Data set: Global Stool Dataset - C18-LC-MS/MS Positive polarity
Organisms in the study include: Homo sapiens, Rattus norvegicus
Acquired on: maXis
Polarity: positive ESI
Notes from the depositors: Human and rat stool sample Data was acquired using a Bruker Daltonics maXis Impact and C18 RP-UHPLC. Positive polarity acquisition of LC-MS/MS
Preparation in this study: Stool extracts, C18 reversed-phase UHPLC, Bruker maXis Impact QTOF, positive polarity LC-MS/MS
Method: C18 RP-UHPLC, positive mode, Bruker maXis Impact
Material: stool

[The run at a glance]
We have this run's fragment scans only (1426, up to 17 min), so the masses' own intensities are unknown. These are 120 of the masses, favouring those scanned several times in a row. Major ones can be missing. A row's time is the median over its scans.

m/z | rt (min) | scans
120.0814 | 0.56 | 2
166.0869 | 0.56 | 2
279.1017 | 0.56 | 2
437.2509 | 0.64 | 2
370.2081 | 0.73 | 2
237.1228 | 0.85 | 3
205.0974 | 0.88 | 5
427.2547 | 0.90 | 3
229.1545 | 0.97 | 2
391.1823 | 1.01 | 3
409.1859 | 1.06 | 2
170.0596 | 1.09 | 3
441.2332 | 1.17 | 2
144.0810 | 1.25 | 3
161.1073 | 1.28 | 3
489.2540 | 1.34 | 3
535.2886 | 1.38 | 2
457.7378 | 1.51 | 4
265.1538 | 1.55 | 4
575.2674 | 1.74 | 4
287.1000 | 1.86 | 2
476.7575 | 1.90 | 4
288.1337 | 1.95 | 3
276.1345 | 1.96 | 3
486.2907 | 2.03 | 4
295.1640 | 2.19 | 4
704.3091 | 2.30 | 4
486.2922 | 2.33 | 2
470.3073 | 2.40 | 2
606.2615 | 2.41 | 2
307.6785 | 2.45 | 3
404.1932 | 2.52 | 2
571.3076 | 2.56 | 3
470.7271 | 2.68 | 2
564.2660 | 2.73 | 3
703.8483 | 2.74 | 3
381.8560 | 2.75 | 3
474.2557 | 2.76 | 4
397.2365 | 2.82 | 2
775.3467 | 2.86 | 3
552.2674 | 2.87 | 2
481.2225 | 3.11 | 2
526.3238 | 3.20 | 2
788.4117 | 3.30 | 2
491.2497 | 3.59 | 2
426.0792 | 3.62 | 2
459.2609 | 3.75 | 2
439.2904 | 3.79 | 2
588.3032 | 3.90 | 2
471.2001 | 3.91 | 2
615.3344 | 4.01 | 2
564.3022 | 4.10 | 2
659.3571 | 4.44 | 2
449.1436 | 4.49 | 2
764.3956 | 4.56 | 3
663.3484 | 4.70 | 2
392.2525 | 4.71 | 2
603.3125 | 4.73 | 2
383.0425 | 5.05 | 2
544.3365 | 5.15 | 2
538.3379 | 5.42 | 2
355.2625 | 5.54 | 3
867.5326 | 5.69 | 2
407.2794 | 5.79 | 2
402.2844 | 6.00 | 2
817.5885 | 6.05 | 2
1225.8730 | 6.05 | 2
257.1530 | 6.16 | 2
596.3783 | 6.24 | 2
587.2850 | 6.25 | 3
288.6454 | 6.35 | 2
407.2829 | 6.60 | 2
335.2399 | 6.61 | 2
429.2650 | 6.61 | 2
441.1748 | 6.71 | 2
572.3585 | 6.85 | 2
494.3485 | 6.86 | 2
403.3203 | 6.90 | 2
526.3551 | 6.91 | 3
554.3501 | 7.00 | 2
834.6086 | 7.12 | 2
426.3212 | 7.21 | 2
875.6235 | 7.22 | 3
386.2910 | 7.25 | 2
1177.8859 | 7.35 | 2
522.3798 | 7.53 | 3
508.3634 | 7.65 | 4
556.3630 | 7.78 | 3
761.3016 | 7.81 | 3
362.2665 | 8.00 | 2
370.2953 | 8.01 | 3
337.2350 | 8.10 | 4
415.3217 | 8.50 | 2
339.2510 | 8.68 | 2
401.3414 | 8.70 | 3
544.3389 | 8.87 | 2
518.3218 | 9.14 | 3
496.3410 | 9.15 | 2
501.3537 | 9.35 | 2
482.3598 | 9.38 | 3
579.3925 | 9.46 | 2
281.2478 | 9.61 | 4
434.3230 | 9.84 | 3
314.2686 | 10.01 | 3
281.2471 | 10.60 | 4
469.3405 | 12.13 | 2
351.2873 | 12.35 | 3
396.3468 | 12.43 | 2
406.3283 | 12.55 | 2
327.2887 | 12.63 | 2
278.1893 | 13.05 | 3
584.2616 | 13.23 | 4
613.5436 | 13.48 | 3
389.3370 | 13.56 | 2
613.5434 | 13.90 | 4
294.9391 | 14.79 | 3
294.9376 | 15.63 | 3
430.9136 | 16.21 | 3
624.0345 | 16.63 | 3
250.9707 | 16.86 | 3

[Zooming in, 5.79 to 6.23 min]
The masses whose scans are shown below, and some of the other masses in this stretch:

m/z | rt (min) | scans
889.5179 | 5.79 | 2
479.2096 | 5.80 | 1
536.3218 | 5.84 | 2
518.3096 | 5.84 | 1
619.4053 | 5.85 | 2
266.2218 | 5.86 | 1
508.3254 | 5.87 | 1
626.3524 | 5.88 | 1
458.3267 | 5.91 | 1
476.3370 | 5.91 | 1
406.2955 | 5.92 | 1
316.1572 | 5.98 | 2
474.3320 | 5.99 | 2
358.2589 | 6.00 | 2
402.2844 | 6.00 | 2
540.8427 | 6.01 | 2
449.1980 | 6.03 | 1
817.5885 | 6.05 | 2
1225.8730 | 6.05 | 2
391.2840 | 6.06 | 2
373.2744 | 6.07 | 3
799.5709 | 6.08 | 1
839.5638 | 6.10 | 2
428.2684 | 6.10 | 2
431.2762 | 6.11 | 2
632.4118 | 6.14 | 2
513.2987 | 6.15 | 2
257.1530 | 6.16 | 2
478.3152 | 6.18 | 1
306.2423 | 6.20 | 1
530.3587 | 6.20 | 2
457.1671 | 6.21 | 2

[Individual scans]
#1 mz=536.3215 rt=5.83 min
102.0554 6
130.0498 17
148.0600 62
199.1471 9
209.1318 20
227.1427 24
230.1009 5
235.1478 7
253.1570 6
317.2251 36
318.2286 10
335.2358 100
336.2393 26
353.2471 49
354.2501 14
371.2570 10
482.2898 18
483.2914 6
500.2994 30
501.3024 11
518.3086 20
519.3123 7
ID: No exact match. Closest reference: Glu-CA, CC(CCC(=O)NC(CCC(=O)O)C(=O)O)C1CCC2C3C(O)CC4CC(O)CCC4(C)C3CC(O)C12C ([M+H]+ 538.3374), shifted by -2.0157 (-H2). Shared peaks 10, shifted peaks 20. Formula C29H45NO8, [M+H]+. The link is tentative.
Peak assignments:
102.0554: C4H8NO2+
130.0498: C5H8NO3+
148.0600: C5H10NO4+
199.1471: C15H19+
209.1318: C16H17+
227.1427: C16H19O+
230.1009: C10H16NO5+
235.1478: C18H19+
253.1570: C18H21O+
353.2471: C24H33O2+
482.2898: C29H40NO5+ loss of 3 H2O
500.2994: C29H42NO6+ loss of 2 H2O

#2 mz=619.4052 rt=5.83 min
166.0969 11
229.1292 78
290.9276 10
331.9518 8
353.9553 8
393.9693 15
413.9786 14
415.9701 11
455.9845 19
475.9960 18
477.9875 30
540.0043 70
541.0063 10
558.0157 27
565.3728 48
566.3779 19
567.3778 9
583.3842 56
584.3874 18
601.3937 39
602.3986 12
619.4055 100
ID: Mass differences fit H2O to 601.3937, 2 H2O to 583.3842, 3 H2O to 565.3728.

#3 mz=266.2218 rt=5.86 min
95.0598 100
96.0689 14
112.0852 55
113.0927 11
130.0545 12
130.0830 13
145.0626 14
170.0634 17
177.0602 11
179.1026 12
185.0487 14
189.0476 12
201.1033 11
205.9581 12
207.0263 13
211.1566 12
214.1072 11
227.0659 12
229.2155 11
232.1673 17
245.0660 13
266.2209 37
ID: Best ion formula, uncertain: C15H28N3O+. Much of the strong signal is not assigned to this ion.

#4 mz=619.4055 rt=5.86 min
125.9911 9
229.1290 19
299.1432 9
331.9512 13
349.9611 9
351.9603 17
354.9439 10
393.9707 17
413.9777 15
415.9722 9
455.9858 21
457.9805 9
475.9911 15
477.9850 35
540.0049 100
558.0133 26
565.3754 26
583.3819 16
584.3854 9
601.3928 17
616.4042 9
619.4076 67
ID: Mass differences fit H2O to 601.3928, 2 H2O to 583.3819, 3 H2O to 565.3754.

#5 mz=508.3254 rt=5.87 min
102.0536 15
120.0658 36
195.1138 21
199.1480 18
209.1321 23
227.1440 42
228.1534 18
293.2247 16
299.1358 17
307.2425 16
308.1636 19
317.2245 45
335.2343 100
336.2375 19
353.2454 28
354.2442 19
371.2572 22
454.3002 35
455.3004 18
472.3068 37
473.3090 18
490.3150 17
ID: Best ion formula, uncertain: C28H46NO7+.

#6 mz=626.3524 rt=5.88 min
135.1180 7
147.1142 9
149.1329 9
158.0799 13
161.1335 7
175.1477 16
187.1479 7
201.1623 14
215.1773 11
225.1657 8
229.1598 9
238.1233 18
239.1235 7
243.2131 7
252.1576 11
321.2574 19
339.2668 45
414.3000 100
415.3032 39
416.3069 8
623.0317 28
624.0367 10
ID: Ion C32H52NO11+, likely [M+H]+ of C32H51NO11; structure open.
Peak assignments:
149.1329: C11H17+
158.0799: C7H12NO3+
175.1477: C13H19+
187.1479: C14H19+
201.1623: C15H21+
229.1598: C16H21O+
238.1233: C16H16NO+
252.1576: C14H22NO3+
321.2574: C24H33+
339.2668: C24H35O+
414.3000: C26H40NO3+
Chance of each structure for C32H51NO11 [M+H]+:
0.23 Glycochenodeoxycholic acid 3-glucuronide, CC(CCC(=O)NCC(=O)O)C1CCC2C3C(O)CC4CC(OC5OC(C(=O)O)C(O)C(O)C5O)CCC4(C)C3CCC12C
0.13 CC(CCC(=O)NCC(=O)O)C1CCC2C3CCC4CC(OC5OC(C(=O)O)C(O)C(O)C5O)CCC4(C)C3CC(O)C12C (in silico)
0.64 none of these

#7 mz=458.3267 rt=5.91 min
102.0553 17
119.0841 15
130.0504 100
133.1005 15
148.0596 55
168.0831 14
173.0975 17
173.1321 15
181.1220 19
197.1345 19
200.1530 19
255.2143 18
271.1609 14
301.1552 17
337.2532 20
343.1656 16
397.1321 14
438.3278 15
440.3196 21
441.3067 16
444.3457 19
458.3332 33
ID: By mass alone: 173.1321 C13H17+, 133.1005 C10H13+, 130.0504 C5H8NO3+, 102.0553 C4H8NO2+.

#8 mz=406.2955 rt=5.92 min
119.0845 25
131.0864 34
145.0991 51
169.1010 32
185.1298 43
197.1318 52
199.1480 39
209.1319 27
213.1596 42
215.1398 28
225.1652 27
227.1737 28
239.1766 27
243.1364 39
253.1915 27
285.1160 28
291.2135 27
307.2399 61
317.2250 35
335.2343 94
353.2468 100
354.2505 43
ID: The ion is C24H40NO4+.

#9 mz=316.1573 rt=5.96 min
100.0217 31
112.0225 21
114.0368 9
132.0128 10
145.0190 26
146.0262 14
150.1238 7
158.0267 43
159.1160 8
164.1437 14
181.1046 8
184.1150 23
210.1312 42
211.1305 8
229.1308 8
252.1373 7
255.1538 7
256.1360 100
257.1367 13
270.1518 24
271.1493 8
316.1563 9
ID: Candidate ion formulas, none certain: C15H26NO4S+ 0.85. The first would be C15H25NO4S as [M+H]+. Under C15H26NO4S+: fragment formulas: 270.1518 C14H24NO2S+, 256.1360 C13H22NO2S+, 210.1312 C12H20NS+, 184.1150 C10H18NS+, 181.1046 C11H17S+, 164.1437 C11H18N+, 159.1160 C12H15+, 158.0267 C6H8NO2S+, 146.0262 C5H8NO2S+, 114.0368 C5H8NS+, 112.0225 C5H6NS+, 100.0217 C4H6NS+. Mass differences fit CH2O2 to 270.1518, C2H4O2 to 256.1360, C5H8O4 to 184.1150.

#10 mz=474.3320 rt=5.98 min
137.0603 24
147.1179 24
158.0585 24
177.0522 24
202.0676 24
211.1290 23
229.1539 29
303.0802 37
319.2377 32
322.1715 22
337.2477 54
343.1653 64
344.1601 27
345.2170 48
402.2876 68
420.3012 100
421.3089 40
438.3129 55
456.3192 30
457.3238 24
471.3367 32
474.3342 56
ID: Best ion formula, uncertain: C27H44N3O4+.
Peak assignments:
137.0603: C8H9O2+
177.0522: C8H7N3O2+•
229.1539: C11H21N2O3+
319.2377: C19H31N2O2+
337.2477: C19H33N2O3+
345.2170: C20H29N2O3+
420.3012: C27H38N3O+ loss of 3 H2O
421.3089: C27H39N3O+•
438.3129: C27H40N3O2+ loss of 2 H2O
456.3192: C27H42N3O3+ loss of H2O
474.3342: C27H44N3O4+ (precursor)

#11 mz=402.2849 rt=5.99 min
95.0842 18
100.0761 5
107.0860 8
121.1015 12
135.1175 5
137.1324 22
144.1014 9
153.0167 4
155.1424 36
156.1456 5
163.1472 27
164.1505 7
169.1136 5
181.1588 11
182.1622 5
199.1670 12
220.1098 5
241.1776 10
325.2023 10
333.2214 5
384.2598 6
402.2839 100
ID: Ion C21H40NO6+, likely [M+H]+ of C21H39NO6; structure open.
Peak assignments:
100.0761: C5H10NO+
107.0860: C8H11+
121.1015: C9H13+
135.1175: C10H15+
137.1324: C10H17+
144.1014: C7H14NO2+
155.1424: C10H19O+
163.1472: C12H19+
181.1588: C12H21O+
220.1098: C13H16O3+•
325.2023: C18H29O5+
402.2839: C21H40NO6+ (precursor)

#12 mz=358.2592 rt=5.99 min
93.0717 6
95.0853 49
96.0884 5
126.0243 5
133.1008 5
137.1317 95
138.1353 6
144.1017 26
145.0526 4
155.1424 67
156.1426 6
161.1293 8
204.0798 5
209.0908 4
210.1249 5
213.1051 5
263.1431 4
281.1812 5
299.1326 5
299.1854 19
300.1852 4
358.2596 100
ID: Ion C19H36NO5+, likely [M+H]+ of C19H35NO5; structure open.
Peak assignments:
95.0853: C7H11+
133.1008: C10H13+
137.1317: C10H17+
144.1017: C7H14NO2+
155.1424: C10H19O+
299.1854: C16H27O5+ loss of C3H9N
358.2596: C19H36NO5+ (precursor)

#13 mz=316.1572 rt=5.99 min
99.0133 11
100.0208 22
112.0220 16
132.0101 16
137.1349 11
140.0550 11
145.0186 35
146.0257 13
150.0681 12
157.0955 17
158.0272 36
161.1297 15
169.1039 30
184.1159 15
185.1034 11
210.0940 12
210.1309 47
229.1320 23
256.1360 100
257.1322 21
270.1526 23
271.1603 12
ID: Best ion formula, uncertain: C15H26NO4S+.
Peak assignments:
100.0208: C4H6NS+
112.0220: C5H6NS+
132.0101: C4H6NO2S+
146.0257: C5H8NO2S+
150.0681: C9H10O2+•
158.0272: C6H8NO2S+
169.1039: C10H17S+
184.1159: C10H18NS+
210.0940: C11H16NOS+
210.1309: C12H20NS+
256.1360: C13H22NO2S+ loss of C2H4O2
270.1526: C14H24NO2S+ loss of CH2O2

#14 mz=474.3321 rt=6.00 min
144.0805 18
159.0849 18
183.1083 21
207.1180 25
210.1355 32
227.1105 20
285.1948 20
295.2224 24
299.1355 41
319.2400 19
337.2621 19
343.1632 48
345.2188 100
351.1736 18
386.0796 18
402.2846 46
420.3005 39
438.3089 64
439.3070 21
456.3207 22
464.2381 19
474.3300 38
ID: Best ion formula, uncertain: C27H44N3O4+.
Peak assignments:
144.0805: C10H10N+
210.1355: C11H18N2O2+•
285.1948: C18H25N2O+
319.2400: C24H31+
337.2621: C23H33N2+
402.2846: C24H38N2O3+•
420.3005: C27H38N3O+ loss of 3 H2O
438.3089: C27H40N3O2+ loss of 2 H2O
456.3207: C27H42N3O3+ loss of H2O
474.3300: C27H44N3O4+ (precursor)

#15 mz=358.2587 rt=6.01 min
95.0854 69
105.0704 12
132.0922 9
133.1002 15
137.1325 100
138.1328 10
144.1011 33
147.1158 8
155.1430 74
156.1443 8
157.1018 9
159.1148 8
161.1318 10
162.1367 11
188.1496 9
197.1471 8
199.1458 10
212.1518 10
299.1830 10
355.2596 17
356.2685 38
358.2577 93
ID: Best ion formula, uncertain: C19H36NO5+. A better scan would help confirm this.
Peak assignments:
95.0854: C7H11+
105.0704: C8H9+
133.1002: C10H13+
137.1325: C10H17+
144.1011: C7H14NO2+
147.1158: C11H15+
155.1430: C10H19O+
157.1018: C12H13+
161.1318: C12H17+
299.1830: C16H27O5+ loss of C3H9N
358.2577: C19H36NO5+ (precursor)

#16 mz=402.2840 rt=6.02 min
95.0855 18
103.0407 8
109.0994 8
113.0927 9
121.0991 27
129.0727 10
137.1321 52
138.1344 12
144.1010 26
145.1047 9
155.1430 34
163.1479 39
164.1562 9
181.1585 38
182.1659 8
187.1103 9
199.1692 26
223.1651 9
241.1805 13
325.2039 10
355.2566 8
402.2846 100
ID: Ion C21H40NO6+, likely [M+H]+ of C21H39NO6; structure open. A better scan would help confirm this.
Peak assignments:
95.0855: C7H11+
103.0407: C7H5N+•
137.1321: C10H17+
144.1010: C7H14NO2+
155.1430: C10H19O+
163.1479: C12H19+
181.1585: C12H21O+
187.1103: C13H15O+
199.1692: C12H23O2+
241.1805: C14H25O3+
402.2846: C21H40NO6+ (precursor)

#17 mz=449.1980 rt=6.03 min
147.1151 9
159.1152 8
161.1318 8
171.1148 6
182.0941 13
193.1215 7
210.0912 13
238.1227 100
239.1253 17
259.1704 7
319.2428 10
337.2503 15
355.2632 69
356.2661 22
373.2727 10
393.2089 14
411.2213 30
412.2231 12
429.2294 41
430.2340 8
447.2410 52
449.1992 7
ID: Likely NC(=O)C(CCN1CCC(O)(c2ccc(Cl)cc2)CC1)(c1ccccc1)c1ccccc1 (C27H29ClN2O2, [M+H]+). Much of the strong signal is not assigned to this ion.

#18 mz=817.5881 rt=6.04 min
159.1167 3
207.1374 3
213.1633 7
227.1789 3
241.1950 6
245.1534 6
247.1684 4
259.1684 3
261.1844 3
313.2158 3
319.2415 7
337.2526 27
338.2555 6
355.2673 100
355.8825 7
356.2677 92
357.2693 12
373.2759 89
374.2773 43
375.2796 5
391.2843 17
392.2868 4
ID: The ion is C48H81O10+.

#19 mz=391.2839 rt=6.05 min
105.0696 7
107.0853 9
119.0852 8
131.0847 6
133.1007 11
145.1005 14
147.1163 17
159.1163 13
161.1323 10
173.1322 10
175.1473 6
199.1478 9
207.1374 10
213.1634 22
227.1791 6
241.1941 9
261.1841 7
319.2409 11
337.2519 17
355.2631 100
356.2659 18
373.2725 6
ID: The ion is C24H39O4+. Class: Steroids and steroid derivatives.
Peak assignments:
105.0696: C8H9+
107.0853: C8H11+
119.0852: C9H11+
131.0847: C10H11+
133.1007: C10H13+
145.1005: C11H13+
147.1163: C11H15+
159.1163: C12H15+
161.1323: C12H17+
173.1322: C13H17+
175.1473: C13H19+
199.1478: C15H19+
207.1374: C13H19O2+
213.1634: C16H21+
227.1791: C17H23+
241.1941: C18H25+
261.1841: C17H25O2+
319.2409: C24H31+
337.2519: C24H33O+ loss of 3 H2O
355.2631: C24H35O2+ loss of 2 H2O
373.2725: C24H37O3+ loss of H2O

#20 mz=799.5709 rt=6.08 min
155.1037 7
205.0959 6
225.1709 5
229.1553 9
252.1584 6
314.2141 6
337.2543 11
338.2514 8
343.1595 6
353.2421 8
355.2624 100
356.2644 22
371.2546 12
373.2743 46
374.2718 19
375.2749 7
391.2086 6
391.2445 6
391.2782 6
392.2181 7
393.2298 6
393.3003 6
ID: The ion is C48H79O9+. Another ion of the same compound would help confirm this.
Peak assignments:
337.2543: C24H33O+
355.2624: C24H35O2+
373.2743: C24H37O3+
391.2086: C22H31O6+
391.2445: C23H35O5+
393.3003: C24H41O4+

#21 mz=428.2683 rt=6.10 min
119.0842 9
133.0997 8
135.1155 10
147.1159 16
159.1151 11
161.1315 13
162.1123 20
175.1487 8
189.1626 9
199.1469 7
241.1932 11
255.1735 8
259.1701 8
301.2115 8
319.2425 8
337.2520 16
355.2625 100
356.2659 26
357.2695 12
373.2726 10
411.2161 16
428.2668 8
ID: Unknown.

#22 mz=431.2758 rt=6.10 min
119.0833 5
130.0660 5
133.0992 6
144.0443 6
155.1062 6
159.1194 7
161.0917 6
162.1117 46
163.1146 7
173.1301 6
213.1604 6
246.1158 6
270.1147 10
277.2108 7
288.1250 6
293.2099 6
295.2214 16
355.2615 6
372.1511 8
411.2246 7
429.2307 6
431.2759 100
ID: By mass alone: 130.0660 C9H8N+.

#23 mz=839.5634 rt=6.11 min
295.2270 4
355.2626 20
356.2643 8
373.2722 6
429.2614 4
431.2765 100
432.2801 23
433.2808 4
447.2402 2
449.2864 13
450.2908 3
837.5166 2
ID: The ion is C48H80NaO10+. Class: Steroids and steroid derivatives.

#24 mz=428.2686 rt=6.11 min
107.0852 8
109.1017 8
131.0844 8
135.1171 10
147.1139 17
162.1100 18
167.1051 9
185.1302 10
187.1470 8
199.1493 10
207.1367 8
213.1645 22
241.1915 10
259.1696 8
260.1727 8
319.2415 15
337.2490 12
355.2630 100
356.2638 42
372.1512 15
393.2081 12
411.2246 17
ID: By mass alone: 135.1171 C10H15+, 109.1017 C8H13+, 107.0852 C8H11+.

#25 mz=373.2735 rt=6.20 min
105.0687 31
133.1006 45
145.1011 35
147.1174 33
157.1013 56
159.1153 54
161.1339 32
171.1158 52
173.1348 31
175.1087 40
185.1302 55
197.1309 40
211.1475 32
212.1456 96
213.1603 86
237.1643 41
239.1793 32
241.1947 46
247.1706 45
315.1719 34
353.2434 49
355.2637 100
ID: [M+H-2H2O]+ of C24H40O5; probably cholic acid, CC(CCC(=O)O)C1CCC2C3C(O)CC4CC(O)CCC4(C)C3CC(O)C12C or a near isomer.
Peak assignments:
105.0687: C8H9+
133.1006: C10H13+
145.1011: C11H13+
147.1174: C11H15+
157.1013: C12H13+
171.1158: C13H15+
197.1309: C15H17+
211.1475: C16H19+
239.1793: C18H23+
241.1947: C18H25+
247.1706: C16H23O2+
355.2637: C24H35O2+ loss of H2O
Chance of each structure:
0.05 Apocholic acid, CC(CCC(=O)O)C1CCC2=C3CCC4CC(O)CCC4(C)C3CC(O)C21C as [M+H-H2O]+
0.05 cholic acid, CC(CCC(=O)O)C1CCC2C3C(O)CC4CC(O)CCC4(C)C3CC(O)C12C as [M+H-2H2O]+
0.90 none of these

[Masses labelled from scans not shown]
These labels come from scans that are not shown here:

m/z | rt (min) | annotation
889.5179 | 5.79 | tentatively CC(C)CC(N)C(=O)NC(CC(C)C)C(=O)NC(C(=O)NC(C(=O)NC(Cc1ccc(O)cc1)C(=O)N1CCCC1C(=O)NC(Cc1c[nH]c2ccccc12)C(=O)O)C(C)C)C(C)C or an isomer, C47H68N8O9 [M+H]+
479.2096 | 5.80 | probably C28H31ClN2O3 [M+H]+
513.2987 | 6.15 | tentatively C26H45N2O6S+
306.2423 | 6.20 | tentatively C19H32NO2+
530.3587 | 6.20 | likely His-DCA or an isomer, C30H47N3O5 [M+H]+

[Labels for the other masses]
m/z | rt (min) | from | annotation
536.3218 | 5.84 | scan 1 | probably C29H45NO8 [M+H]+
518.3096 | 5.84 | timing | probably [M+H-H2O]+ of the molecule that gives 536.3218 (C29H45NO8)
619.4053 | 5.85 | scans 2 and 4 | not assigned
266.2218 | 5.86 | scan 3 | tentatively C15H28N3O+ (the spectrum may be mixed)
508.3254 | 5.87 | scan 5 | tentatively C28H46NO7+
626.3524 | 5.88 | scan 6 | probably C32H51NO11 [M+H]+
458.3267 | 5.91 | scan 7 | not assigned
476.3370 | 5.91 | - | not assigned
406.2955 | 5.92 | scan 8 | probably C24H40NO4+
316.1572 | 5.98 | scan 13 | tentatively C15H26NO4S+
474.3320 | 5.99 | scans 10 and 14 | tentatively C27H44N3O4+
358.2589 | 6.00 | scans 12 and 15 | probably C19H35NO5 [M+H]+
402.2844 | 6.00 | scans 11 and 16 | probably C21H39NO6 [M+H]+
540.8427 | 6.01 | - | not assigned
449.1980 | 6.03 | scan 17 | likely NC(=O)C(CCN1CCC(O)(c2ccc(Cl)cc2)CC1)(c1ccccc1)c1ccccc1, C27H29ClN2O2 [M+H]+ (the spectrum may be mixed)
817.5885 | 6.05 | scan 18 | probably C48H81O10+
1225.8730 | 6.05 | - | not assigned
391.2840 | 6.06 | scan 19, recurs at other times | C24H39O4+ (perhaps background, or a peak's tail)
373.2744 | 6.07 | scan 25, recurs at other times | likely cholic acid or an isomer, C24H40O5 [M+H-2H2O]+ (perhaps background, or a peak's tail)
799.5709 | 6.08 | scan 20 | probably C48H79O9+
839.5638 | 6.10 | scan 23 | C48H80NaO10+
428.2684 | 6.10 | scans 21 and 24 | not assigned
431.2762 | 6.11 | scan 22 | not assigned
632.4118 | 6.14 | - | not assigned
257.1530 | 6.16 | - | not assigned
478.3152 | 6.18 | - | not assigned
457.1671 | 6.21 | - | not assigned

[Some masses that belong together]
- At 5.84 min, 2 masses probably come from one molecule, C29H45NO8: 536.3218 [M+H]+ and 518.3096 [M+H-H2O]+.